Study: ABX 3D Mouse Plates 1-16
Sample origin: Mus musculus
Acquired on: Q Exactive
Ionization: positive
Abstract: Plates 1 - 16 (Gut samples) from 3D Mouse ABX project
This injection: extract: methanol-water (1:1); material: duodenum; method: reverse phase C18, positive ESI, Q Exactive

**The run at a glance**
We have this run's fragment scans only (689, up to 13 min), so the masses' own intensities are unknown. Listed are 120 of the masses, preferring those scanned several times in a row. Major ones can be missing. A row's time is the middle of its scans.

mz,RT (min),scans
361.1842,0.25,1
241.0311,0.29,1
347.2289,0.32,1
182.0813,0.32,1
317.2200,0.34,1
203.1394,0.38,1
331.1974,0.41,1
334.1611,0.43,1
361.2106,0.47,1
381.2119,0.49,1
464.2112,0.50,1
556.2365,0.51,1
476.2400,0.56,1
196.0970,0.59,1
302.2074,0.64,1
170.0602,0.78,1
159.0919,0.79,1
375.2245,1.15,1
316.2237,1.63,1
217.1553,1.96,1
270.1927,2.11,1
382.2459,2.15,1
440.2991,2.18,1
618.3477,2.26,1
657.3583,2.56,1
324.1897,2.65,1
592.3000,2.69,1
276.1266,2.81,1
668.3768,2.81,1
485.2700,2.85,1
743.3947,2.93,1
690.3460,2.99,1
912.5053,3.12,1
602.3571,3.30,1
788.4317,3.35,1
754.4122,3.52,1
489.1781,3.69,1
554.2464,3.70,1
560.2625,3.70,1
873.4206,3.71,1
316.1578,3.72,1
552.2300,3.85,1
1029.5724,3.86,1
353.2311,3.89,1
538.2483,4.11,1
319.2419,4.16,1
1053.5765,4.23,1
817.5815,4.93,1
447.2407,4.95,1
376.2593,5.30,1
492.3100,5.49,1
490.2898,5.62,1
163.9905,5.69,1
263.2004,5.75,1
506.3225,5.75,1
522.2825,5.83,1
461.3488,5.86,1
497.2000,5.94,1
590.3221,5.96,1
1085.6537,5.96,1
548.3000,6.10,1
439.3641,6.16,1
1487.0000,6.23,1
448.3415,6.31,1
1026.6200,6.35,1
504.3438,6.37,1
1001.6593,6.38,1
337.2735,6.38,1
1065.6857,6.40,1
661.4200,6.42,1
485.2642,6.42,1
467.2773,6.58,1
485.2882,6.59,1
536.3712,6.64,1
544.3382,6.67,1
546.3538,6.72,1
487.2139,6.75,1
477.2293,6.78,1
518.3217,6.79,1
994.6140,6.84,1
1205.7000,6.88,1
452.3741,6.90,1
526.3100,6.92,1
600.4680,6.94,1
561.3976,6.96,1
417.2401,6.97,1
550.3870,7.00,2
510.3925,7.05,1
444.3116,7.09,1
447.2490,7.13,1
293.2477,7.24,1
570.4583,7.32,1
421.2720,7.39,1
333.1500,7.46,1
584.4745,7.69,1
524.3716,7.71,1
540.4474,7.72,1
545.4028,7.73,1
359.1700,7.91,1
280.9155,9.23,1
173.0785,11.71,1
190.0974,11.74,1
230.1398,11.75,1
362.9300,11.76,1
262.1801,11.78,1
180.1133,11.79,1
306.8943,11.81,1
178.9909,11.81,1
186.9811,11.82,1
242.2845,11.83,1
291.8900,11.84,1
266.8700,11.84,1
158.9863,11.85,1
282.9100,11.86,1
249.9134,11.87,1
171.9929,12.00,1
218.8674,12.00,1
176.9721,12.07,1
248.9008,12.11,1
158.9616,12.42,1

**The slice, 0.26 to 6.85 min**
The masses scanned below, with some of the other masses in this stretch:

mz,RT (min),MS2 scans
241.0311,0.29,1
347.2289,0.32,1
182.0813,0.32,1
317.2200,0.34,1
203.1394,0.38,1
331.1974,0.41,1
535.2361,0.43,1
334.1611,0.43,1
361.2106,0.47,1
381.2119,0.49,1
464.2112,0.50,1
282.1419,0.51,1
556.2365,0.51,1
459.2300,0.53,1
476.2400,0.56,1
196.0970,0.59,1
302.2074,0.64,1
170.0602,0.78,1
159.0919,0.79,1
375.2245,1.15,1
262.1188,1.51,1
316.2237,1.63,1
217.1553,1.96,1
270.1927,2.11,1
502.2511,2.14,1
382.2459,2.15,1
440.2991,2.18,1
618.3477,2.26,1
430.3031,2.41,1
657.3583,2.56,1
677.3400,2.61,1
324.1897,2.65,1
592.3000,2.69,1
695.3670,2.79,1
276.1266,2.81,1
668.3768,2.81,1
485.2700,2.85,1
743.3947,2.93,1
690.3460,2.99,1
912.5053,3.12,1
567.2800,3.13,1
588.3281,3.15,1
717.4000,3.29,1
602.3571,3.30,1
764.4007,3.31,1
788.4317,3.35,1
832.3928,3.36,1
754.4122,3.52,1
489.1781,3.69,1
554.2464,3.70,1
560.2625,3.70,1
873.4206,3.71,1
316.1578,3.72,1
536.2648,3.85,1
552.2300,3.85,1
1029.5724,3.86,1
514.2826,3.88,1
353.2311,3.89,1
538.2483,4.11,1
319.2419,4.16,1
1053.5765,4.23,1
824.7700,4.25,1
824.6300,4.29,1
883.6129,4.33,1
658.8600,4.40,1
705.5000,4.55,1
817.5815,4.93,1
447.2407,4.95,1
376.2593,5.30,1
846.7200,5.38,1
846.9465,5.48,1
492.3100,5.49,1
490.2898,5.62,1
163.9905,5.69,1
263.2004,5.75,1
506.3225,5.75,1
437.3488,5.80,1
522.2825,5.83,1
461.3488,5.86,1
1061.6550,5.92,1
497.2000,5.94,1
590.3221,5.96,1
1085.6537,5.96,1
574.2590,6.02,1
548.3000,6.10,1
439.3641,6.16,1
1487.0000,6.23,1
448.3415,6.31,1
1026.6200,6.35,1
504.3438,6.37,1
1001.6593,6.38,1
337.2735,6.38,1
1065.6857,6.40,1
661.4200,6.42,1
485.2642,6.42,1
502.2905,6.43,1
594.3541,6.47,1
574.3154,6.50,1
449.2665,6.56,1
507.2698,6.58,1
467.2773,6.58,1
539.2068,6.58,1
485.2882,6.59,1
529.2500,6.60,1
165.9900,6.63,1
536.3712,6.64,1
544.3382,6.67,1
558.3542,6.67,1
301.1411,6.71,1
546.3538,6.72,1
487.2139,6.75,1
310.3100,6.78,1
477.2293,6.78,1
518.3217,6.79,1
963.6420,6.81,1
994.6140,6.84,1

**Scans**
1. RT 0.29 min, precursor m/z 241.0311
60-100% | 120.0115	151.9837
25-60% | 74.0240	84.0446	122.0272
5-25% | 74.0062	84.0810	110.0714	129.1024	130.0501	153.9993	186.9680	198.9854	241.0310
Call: Level 3: C6H12N2O4S2 | [M+H]+ | Cystine or isomer | NC(CSSCC(N)C(=O)O)C(=O)O. Compound class: Organic acids and derivatives > Carboxylic acids and derivatives.

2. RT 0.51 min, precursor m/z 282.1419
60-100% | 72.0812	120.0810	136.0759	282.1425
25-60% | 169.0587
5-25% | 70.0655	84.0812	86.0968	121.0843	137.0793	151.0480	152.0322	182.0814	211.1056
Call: C11H21N3NaO4+; most likely C11H21N3O4 as [M+Na]+. No structure assigned. Likely class: Carboxylic acids and derivatives. This ion alone may not settle the call.

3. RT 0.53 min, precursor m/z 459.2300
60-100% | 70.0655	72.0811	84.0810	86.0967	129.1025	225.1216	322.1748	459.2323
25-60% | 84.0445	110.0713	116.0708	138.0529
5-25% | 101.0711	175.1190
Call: C20H32N6NaO5+; most likely C20H32N6O5 as [M+Na]+. No structure assigned. Likely class: Polypeptides.
Candidates for C20H32N6O5 [M+Na]+, with the chance of each: CCC(C)C(N)C(=O)NC(C)C(=O)N1CCCC1C(=O)NC(Cc1cnc[nH]1)C(=O)O (in silico), p=0.05; CCC(C)C(NC(=O)C(C)N)C(=O)N1CCCC1C(=O)NC(Cc1cnc[nH]1)C(=O)O (in silico), p=0.05; CC(C)CC(NC(=O)C(C)N)C(=O)N1CCCC1C(=O)NC(Cc1cnc[nH]1)C(=O)O (in silico), p=0.04; something else, p=0.86

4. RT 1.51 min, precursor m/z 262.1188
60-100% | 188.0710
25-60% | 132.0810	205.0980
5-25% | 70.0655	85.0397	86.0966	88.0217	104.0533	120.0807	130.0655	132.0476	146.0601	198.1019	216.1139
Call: Precursor loses CH2O2 to 216.1139. Tentatively Glycyl-tryptophan, NCC(=O)NC(Cc1c[nH]c2ccccc12)C(=O)O or a related isomer (C13H15N3O3, [M+H]+). Likely class: Carboxylic acids and derivatives.

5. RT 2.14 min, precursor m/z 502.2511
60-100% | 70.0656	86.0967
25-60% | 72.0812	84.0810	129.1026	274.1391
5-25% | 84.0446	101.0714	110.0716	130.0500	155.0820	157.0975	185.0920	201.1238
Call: C21H36N5O9+; most likely C21H35N5O9 as [M+H]+. No structure assigned. A better scan would help confirm this.

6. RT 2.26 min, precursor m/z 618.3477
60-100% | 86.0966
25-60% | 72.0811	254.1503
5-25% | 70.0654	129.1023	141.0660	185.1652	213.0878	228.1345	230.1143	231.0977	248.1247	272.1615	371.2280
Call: Tentative composition C26H48N7O10+.
Candidates for C26H47N7O10 [M+H]+, with the chance of each: CC(C)CC(NC(=O)C(NC(=O)CN)C(C)O)C(=O)NC(C(=O)NC(CCC(N)=O)C(=O)NC(C(=O)O)C(C)O)C(C)C (in silico), p=0.12; something else, p=0.88

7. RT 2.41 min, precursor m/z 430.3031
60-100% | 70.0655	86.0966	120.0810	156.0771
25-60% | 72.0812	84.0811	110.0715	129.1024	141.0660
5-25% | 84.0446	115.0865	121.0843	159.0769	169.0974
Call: C20H40N5O5+; most likely C20H39N5O5 as [M+H]+. No structure assigned. A better scan would help confirm this.

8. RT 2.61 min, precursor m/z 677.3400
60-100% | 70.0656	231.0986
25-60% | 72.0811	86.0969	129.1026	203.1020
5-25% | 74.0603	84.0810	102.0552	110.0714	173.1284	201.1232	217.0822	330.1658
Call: Low-mass fragments fit 129.1026 C6H13N2O+, 86.0969 C5H12N+, 74.0603 C3H8NO+, 72.0811 C4H10N+, 70.0656 C4H8N+. No confident formula. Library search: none.

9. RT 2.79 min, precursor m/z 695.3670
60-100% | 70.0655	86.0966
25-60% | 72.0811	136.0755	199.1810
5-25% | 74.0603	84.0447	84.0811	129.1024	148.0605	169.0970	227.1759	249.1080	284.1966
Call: Low-mass fragments fit 86.0966 C5H12N+, 84.0811 C5H10N+, 84.0447 C4H6NO+, 72.0811 C4H10N+, 70.0655 C4H8N+. No confident formula. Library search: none.

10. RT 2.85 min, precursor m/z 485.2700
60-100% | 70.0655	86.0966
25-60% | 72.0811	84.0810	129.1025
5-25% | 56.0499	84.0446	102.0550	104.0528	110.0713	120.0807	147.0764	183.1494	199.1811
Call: Tentative composition C21H37N6O7+. The call may need more than this one scan.
Candidates for C21H36N6O7 [M+H]+, with the chance of each: CCC(C)C(NC(=O)C1CCCN1C(=O)C(CCC(N)=O)NC(=O)C(N)CCC(N)=O)C(=O)O (in silico), p=0.07; CC(C)CC(NC(=O)C1CCCN1C(=O)C(CCC(N)=O)NC(=O)C(N)CCC(N)=O)C(=O)O (in silico), p=0.04; something else, p=0.89

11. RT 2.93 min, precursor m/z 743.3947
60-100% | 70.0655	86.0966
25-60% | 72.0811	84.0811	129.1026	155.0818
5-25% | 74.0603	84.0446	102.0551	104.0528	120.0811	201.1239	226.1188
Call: Tentative composition C32H55N8O12+. A better scan would help confirm this.

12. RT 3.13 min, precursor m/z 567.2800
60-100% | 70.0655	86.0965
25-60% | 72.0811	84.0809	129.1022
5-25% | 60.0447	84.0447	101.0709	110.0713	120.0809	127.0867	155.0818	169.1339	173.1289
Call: Tentative composition C28H40N4NaO7+. This ion alone may not settle the call.

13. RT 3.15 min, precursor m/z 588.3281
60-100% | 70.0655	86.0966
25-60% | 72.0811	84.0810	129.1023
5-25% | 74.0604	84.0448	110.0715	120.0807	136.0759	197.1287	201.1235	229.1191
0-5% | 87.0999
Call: Low-mass fragments fit 129.1023 C6H13N2O+, 86.0966 C5H12N+, 84.0810 C5H10N+, 72.0811 C4H10N+, 70.0655 C4H8N+. Ranked ion formulas (unconfirmed): C31H46N3O8+, score 0.36. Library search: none.

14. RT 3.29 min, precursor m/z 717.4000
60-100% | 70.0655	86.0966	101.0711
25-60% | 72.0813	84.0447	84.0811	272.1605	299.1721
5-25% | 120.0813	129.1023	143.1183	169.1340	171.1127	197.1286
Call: Low-mass fragments fit 101.0711 C4H9N2O+, 86.0966 C5H12N+, 84.0447 C4H6NO+, 72.0813 C4H10N+, 70.0655 C4H8N+. No confident formula. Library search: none.

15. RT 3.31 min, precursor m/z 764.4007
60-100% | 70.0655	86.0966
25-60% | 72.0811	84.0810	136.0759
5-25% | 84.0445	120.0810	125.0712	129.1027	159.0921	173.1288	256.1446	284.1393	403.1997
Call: Low-mass fragments fit 136.0759 C8H10NO+, 86.0966 C5H12N+, 84.0810 C5H10N+, 72.0811 C4H10N+, 70.0655 C4H8N+. No confident formula. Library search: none.

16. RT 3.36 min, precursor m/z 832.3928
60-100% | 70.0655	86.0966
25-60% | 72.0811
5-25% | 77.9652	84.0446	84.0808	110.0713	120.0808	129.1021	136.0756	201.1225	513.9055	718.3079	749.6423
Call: Low-mass fragments fit 120.0808 C8H10N+, 86.0966 C5H12N+, 84.0808 C5H10N+, 72.0811 C4H10N+, 70.0655 C4H8N+. No confident formula. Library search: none.

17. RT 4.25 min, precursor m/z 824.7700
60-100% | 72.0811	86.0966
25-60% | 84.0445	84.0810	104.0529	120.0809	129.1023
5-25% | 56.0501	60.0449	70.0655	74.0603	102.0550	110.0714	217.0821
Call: Low-mass fragments fit 129.1023 C6H13N2O+, 120.0809 C8H10N+, 86.0966 C5H12N+, 84.0810 C5H10N+, 72.0811 C4H10N+. No confident formula. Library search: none.

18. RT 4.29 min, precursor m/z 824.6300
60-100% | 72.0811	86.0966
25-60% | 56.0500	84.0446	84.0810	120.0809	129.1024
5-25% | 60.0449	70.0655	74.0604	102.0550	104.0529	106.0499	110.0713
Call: Low-mass fragments fit 129.1024 C6H13N2O+, 120.0809 C8H10N+, 86.0966 C5H12N+, 84.0810 C5H10N+, 72.0811 C4H10N+. No confident formula. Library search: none.

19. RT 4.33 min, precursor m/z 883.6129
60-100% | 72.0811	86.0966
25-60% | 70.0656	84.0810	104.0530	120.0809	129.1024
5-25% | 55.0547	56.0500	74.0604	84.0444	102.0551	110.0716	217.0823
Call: Low-mass fragments fit 129.1024 C6H13N2O+, 120.0809 C8H10N+, 86.0966 C5H12N+, 84.0810 C5H10N+, 72.0811 C4H10N+. No confident formula. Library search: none.

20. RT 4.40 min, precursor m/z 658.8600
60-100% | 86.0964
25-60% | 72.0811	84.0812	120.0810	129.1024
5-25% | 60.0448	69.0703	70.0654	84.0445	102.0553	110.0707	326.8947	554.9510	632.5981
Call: Low-mass fragments fit 129.1024 C6H13N2O+, 120.0810 C8H10N+, 86.0964 C5H12N+, 84.0812 C5H10N+, 72.0811 C4H10N+. No confident formula. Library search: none.

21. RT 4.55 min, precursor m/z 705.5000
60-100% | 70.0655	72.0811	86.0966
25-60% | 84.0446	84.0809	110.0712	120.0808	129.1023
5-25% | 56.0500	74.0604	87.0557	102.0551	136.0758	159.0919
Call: Low-mass fragments fit 86.0966 C5H12N+, 84.0809 C5H10N+, 84.0446 C4H6NO+, 72.0811 C4H10N+, 70.0655 C4H8N+. No confident formula. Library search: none.

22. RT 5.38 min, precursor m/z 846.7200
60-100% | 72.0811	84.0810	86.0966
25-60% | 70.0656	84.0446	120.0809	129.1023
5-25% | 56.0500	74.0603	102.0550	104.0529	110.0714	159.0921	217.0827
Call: Low-mass fragments fit 129.1023 C6H13N2O+, 120.0809 C8H10N+, 86.0966 C5H12N+, 84.0810 C5H10N+, 72.0811 C4H10N+. No confident formula. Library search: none.

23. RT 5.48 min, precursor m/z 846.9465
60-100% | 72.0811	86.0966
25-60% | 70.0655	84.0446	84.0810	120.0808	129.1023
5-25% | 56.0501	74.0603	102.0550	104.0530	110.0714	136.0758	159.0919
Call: Low-mass fragments fit 129.1023 C6H13N2O+, 86.0966 C5H12N+, 84.0810 C5H10N+, 72.0811 C4H10N+, 70.0655 C4H8N+. No confident formula. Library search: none.

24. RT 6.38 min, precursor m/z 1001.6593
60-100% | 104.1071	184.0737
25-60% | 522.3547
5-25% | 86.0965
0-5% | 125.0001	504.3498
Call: Low-mass fragments fit 104.1071 C5H14NO+, 86.0965 C5H12N+. No confident formula. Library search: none.

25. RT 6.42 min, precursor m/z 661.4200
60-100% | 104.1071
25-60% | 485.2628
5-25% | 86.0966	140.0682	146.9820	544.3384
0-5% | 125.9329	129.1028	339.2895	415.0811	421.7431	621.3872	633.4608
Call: Low-mass fragments fit 104.1071 C5H14NO+, 86.0966 C5H12N+. No confident formula. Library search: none.

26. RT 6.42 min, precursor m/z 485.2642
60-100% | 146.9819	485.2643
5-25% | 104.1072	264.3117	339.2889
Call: Tentative composition C23H43NaO7P+. This ion alone may not settle the call.

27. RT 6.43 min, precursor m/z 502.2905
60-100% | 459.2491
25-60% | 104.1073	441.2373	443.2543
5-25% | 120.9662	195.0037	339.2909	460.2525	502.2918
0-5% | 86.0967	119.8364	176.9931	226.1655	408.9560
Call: Likely the lipid LPE 18:1 (C23H46NO7P, [M+Na]+).

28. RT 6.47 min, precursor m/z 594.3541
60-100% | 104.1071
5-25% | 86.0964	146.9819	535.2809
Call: Precursor loses C3H9N to 535.2809. A weak lead: LPC 22:4, C30H54NO7P, [M+Na]+.

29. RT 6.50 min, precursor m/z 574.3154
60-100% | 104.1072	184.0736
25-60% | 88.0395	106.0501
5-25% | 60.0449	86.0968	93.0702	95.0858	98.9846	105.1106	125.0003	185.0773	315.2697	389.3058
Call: Likely the lipid LPS 22:4 (C28H48NO9P, [M+H]+).

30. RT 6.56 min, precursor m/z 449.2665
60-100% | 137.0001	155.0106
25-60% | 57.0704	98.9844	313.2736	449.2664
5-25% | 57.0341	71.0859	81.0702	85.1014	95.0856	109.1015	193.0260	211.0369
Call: C22H42O7P+; most likely C22H41O7P as [M+H]+. No structure assigned. This ion alone may not settle the call.

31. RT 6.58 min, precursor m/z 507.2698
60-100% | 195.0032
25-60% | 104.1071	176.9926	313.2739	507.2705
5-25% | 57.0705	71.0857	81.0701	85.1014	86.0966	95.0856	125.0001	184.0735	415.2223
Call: Low-mass fragments fit 104.1071 C5H14NO+, 95.0856 C7H11+, 86.0966 C5H12N+, 71.0857 C5H11+, 57.0705 C4H9+. No confident formula. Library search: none.

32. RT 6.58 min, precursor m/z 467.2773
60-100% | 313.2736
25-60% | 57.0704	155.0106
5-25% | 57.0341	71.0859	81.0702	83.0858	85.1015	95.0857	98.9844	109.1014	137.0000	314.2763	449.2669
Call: Tentative composition C22H44O8P+. Likely class: Glycerophospholipids.

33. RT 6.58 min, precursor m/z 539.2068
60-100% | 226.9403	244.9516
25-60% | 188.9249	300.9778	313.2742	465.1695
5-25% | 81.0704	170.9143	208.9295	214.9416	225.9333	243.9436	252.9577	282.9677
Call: Low-mass fragments fit 81.0704 C6H9+. No confident formula. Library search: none.

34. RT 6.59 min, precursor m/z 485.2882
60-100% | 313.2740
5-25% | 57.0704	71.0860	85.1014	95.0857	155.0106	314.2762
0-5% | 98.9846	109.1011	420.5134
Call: A weak lead: LPG 16:0, C22H45O9P, [M+H]+.

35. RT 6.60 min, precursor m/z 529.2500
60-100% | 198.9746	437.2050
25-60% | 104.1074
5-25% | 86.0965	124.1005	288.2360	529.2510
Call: Low-mass fragments fit 104.1074 C5H14NO+, 86.0965 C5H12N+. No confident formula. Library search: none.

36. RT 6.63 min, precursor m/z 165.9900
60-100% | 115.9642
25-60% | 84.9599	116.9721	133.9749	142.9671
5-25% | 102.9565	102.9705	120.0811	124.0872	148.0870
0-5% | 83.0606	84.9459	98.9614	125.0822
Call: Reads as inorganic or metal-containing ion.

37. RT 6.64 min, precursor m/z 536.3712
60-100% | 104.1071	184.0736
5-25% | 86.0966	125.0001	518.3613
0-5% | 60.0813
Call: lysophosphatidylcholine; LPC 19:1; C27H54NO7P; [M+H]+.

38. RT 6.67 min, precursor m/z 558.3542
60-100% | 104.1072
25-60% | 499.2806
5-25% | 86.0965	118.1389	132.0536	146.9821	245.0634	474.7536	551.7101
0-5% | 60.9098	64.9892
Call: Appears at about the same time as scan 37, and together they fit one molecule, C27H54NO7P, as [M+H]+ there and [M+Na]+ here. Precursor loses C3H9N to 499.2806. A weak lead: LPC 19:1, C27H54NO7P, [M+Na]+.

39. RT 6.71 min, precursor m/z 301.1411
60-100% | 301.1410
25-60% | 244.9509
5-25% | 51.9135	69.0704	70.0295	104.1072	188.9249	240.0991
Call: Tentative composition C16H22NaO4+. A better scan would help confirm this.

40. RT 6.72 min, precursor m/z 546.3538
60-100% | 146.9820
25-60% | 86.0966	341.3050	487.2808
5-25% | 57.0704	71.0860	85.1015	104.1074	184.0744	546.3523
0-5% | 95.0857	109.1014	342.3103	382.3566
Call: Precursor loses C3H9N to 487.2808. C26H54NNaO7P+; most likely C26H54NO7P as [M+Na]+. No structure assigned. Likely class: Glycerophospholipids.

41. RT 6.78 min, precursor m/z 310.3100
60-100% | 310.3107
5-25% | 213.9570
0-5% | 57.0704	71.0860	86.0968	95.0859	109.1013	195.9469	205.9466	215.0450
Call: C20H40NO+; most likely C20H39NO as [M+H]+. No structure assigned.

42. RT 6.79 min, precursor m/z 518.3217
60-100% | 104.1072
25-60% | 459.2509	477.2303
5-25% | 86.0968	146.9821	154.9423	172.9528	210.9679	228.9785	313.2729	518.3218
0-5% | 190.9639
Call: A weak lead: LPC 16:0, C24H50NO7P, [M+Na]+.

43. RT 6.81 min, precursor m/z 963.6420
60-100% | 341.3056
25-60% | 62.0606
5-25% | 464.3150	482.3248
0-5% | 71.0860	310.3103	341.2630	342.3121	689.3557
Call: Tentative composition C46H97N2O14P2+. Likely class: Glycerophospholipids.

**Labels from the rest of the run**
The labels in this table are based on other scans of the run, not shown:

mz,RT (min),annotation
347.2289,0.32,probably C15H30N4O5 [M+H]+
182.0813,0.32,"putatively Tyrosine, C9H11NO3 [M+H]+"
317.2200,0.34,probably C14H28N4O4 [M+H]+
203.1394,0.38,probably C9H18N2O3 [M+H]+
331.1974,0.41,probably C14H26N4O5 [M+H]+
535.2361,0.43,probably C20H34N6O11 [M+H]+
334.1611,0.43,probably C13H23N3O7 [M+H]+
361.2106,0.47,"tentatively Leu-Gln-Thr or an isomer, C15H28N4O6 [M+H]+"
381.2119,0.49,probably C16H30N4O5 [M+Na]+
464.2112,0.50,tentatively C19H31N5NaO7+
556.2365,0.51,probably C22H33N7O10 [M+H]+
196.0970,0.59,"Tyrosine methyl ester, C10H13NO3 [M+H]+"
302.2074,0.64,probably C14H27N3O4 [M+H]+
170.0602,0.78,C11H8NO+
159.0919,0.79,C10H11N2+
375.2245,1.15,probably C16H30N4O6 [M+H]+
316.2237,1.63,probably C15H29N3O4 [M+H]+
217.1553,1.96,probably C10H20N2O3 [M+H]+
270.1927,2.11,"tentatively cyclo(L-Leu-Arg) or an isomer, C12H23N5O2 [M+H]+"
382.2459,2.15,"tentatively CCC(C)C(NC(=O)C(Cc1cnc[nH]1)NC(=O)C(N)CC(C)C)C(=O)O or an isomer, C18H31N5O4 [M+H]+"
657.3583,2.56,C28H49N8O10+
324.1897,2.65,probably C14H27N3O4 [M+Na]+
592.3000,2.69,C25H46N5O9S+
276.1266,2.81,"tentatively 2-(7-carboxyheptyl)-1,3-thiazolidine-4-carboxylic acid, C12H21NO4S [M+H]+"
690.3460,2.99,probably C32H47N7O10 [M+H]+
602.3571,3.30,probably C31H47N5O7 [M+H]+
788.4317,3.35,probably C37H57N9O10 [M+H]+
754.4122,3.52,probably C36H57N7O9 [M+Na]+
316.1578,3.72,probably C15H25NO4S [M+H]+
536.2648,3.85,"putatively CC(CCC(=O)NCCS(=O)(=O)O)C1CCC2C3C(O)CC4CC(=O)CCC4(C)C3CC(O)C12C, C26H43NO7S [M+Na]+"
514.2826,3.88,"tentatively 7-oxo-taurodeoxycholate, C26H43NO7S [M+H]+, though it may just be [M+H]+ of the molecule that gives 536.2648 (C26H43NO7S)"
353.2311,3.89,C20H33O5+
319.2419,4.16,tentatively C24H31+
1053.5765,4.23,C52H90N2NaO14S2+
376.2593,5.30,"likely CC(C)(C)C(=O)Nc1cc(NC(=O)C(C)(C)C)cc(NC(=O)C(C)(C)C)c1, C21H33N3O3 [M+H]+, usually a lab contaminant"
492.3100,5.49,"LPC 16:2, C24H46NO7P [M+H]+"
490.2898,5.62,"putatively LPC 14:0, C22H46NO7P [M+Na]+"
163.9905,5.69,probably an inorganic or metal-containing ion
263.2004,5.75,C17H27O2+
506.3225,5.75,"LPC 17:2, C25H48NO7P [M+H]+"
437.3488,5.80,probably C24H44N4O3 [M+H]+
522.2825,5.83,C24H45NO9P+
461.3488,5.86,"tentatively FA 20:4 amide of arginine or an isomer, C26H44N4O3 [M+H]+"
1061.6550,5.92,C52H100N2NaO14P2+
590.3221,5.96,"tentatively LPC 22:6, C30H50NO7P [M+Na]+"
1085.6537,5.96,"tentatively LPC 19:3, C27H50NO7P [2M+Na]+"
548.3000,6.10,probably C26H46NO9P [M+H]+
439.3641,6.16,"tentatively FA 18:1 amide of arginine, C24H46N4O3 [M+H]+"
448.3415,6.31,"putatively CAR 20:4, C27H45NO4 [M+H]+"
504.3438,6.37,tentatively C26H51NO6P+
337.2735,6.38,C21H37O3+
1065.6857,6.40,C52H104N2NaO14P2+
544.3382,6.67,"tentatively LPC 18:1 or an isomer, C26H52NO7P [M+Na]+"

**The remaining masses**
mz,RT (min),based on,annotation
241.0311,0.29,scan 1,"tentatively Cystine or an isomer, C6H12N2O4S2 [M+H]+"
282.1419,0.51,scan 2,probably C11H21N3O4 [M+Na]+
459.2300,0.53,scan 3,probably C20H32N6O5 [M+Na]+
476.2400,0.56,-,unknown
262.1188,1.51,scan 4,"tentatively Glycyl-tryptophan or an isomer, C13H15N3O3 [M+H]+"
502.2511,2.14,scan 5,probably C21H35N5O9 [M+H]+
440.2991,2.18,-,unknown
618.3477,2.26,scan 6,tentatively C26H48N7O10+
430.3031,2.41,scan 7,probably C20H39N5O5 [M+H]+
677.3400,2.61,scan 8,unknown
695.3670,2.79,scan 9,unknown
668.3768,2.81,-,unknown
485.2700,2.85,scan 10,tentatively C21H37N6O7+
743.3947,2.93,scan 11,tentatively C32H55N8O12+
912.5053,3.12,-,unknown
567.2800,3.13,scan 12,tentatively C28H40N4NaO7+
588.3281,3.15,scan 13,unknown
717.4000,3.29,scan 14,unknown
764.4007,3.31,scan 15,unknown
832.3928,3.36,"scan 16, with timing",probably [M+2Na-H]+ of the molecule that gives 788.4317 (C37H57N9O10)
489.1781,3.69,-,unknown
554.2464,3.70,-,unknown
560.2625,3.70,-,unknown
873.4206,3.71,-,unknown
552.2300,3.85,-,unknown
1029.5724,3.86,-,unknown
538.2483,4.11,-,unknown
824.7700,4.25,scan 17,unknown
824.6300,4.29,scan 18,unknown
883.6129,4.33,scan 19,unknown
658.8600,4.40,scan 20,unknown
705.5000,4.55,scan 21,unknown
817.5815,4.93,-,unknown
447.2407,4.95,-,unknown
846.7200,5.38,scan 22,unknown
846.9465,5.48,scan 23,unknown
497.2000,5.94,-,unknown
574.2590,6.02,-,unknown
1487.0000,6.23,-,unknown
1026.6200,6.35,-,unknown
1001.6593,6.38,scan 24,unknown
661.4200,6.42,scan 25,unknown
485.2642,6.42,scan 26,tentatively C23H43NaO7P+
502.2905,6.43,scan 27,"likely LPE 18:1, C23H46NO7P [M+Na]+"
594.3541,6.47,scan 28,"tentatively LPC 22:4, C30H54NO7P [M+Na]+"
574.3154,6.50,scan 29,"likely LPS 22:4, C28H48NO9P [M+H]+"
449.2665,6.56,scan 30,probably C22H41O7P [M+H]+
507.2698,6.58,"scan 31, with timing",probably [M+Na]+ of the molecule that gives 485.2882 (tentatively LPG 16:0)
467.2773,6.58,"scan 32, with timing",probably [M+H-H2O]+ of the molecule that gives 485.2882 (tentatively LPG 16:0)
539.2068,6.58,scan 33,unknown
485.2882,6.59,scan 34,"tentatively LPG 16:0, C22H45O9P [M+H]+"
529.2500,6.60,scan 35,unknown
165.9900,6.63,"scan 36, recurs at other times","probably an inorganic or metal-containing ion (perhaps background, or a peak's tail)"
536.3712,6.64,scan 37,"LPC 19:1, C27H54NO7P [M+H]+"
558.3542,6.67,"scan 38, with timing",probably [M+Na]+ of the molecule that gives 536.3712 (LPC 19:1)
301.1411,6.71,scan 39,tentatively C16H22NaO4+
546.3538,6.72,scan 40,probably C26H54NO7P [M+Na]+
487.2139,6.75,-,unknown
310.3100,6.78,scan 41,probably C20H39NO [M+H]+
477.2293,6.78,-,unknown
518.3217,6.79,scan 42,"tentatively LPC 16:0, C24H50NO7P [M+Na]+"
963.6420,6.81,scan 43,tentatively C46H97N2O14P2+
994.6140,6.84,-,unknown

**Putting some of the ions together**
- At 3.35 min, 2 masses probably come from one molecule, C37H57N9O10: 788.4317 [M+H]+ and 832.3928 [M+2Na-H]+.
- At 6.59 min, 3 masses probably come from one molecule, tentatively LPG 16:0 (C22H45O9P): 485.2882 [M+H]+, 507.2698 [M+Na]+ and 467.2773 [M+H-H2O]+.
- At 6.64 min, 2 masses probably come from one molecule, LPC 19:1 (C27H54NO7P): 536.3712 [M+H]+ and 558.3542 [M+Na]+.